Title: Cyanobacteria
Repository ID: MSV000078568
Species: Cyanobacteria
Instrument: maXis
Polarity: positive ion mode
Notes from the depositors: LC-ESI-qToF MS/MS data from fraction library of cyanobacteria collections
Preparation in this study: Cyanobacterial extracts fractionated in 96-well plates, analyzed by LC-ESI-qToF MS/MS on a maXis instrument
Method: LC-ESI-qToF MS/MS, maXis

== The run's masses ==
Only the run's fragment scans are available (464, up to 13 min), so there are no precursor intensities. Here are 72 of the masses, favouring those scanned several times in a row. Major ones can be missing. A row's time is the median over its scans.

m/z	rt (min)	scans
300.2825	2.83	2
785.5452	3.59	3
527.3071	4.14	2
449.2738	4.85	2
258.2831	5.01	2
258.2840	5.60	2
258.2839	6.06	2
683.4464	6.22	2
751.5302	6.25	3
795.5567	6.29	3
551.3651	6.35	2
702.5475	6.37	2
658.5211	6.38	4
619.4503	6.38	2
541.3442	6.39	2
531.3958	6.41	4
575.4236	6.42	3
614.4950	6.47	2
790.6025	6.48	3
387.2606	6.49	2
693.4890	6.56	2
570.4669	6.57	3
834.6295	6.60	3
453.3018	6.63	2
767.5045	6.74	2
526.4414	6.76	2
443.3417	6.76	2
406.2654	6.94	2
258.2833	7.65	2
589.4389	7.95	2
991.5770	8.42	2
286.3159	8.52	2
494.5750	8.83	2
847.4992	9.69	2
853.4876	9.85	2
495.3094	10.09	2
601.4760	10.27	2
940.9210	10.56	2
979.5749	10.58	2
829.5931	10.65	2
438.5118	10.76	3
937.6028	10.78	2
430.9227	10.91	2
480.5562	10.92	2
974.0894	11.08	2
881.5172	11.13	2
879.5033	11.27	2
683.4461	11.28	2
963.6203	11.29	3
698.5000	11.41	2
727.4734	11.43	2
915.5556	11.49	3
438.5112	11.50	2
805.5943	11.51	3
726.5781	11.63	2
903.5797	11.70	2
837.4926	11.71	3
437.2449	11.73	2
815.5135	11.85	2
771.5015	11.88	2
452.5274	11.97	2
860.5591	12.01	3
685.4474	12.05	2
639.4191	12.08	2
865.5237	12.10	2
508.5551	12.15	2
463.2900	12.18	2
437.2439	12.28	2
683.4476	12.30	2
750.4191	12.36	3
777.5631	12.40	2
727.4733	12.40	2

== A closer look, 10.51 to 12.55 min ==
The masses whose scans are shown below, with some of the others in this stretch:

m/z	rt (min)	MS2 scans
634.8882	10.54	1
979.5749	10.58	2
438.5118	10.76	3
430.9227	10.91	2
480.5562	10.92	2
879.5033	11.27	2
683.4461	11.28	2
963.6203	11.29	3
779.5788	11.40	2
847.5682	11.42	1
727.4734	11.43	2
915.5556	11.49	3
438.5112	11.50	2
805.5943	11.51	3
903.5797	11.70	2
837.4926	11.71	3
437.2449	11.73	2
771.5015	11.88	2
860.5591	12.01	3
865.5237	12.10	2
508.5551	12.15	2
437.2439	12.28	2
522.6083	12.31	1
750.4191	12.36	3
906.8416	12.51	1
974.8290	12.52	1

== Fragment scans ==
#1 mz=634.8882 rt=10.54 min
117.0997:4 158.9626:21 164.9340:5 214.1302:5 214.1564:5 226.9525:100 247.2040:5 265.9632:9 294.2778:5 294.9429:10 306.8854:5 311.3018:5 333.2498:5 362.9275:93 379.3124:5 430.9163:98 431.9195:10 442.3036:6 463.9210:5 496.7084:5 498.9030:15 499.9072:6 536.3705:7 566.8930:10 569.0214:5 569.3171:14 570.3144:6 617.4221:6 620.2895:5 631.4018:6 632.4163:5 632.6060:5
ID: Reads as inorganic or metal-containing ion. Confidence 0.80.

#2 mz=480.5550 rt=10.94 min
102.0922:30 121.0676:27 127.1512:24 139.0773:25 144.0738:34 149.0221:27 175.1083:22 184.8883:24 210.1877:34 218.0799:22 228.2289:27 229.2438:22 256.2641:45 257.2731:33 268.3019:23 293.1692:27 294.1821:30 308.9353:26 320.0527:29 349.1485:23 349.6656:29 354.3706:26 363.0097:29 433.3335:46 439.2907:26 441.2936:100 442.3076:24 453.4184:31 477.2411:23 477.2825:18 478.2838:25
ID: Tentative composition C33H70N+. This scan alone may not settle the call.

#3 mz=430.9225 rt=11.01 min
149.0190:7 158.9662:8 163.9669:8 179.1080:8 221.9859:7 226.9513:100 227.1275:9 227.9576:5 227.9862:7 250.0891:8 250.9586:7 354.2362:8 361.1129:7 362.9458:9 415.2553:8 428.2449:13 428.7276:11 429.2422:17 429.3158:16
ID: Reads as inorganic or metal-containing ion. This scan alone may not settle the call. Confidence 0.62.

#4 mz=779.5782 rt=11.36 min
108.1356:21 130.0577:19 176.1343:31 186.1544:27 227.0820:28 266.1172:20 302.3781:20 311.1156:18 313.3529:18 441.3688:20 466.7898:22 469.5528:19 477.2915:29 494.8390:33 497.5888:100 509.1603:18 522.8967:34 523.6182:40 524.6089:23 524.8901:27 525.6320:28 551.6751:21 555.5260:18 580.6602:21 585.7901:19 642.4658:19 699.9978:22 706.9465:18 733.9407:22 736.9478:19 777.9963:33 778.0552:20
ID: Tentative composition C42H84O10P+.

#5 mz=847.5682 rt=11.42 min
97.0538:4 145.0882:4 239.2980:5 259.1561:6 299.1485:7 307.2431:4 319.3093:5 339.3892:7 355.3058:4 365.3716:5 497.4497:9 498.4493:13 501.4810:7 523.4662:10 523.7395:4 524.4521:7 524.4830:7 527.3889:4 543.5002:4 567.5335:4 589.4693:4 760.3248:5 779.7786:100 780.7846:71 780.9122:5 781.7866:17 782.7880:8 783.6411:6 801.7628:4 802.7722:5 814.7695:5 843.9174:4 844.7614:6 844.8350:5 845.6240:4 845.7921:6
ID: Tentative composition C43H85NaO12P+. Another ion of the same compound would help confirm this. Some main peaks are unassigned, so the spectrum may be mixed.

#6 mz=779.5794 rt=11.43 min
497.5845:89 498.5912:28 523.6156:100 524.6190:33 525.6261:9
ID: Tentative composition C42H84O10P+.

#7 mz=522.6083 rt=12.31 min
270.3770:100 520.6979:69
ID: Reads as inorganic or metal-containing ion. This scan alone may not settle the call. Confidence 0.66.

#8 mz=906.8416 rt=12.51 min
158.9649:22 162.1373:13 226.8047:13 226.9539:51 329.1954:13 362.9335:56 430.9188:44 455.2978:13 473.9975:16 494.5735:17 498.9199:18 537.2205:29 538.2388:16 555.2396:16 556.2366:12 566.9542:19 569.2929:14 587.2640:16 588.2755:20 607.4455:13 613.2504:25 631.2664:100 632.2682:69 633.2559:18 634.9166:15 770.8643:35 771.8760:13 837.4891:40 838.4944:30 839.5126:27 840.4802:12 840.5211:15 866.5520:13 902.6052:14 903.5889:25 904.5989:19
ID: Tentative composition C57H112NO6+. This scan alone may not settle the call. Some main peaks are unassigned, so the spectrum may be mixed.

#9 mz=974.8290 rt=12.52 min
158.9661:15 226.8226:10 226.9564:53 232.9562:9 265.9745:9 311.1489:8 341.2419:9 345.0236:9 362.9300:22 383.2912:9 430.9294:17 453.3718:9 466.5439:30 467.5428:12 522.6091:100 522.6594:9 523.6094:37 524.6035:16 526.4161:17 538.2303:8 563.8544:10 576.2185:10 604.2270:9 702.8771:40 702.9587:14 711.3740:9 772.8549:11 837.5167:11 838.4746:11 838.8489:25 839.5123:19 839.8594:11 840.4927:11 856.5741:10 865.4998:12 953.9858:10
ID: Tentative composition C63H108NO6+. This scan alone may not settle the call. Some main peaks are unassigned, so the spectrum may be mixed.

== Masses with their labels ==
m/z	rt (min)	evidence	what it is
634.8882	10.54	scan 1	probably an inorganic or metal-containing ion
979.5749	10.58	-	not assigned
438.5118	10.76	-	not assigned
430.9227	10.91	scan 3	probably an inorganic or metal-containing ion
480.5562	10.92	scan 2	tentatively C33H70N+
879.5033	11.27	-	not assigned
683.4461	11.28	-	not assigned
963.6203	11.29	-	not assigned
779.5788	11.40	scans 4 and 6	tentatively C42H84O10P+
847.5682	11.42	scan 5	tentatively C43H85NaO12P+ (the spectrum may be mixed)
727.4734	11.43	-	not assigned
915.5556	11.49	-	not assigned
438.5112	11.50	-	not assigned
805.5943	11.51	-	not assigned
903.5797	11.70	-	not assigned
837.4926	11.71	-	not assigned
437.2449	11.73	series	likely an ethoxylated polymer, one of a series 44.026 Da apart in neutral mass
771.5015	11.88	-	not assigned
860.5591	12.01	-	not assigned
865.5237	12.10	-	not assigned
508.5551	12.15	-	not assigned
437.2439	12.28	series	likely an ethoxylated polymer, one of a series 44.026 Da apart in neutral mass
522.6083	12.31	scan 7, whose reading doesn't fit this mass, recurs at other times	not assigned (perhaps background, or a peak's tail)
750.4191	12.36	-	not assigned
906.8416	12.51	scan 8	tentatively C57H112NO6+ (the spectrum may be mixed)
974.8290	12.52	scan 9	tentatively C63H108NO6+ (the spectrum may be mixed)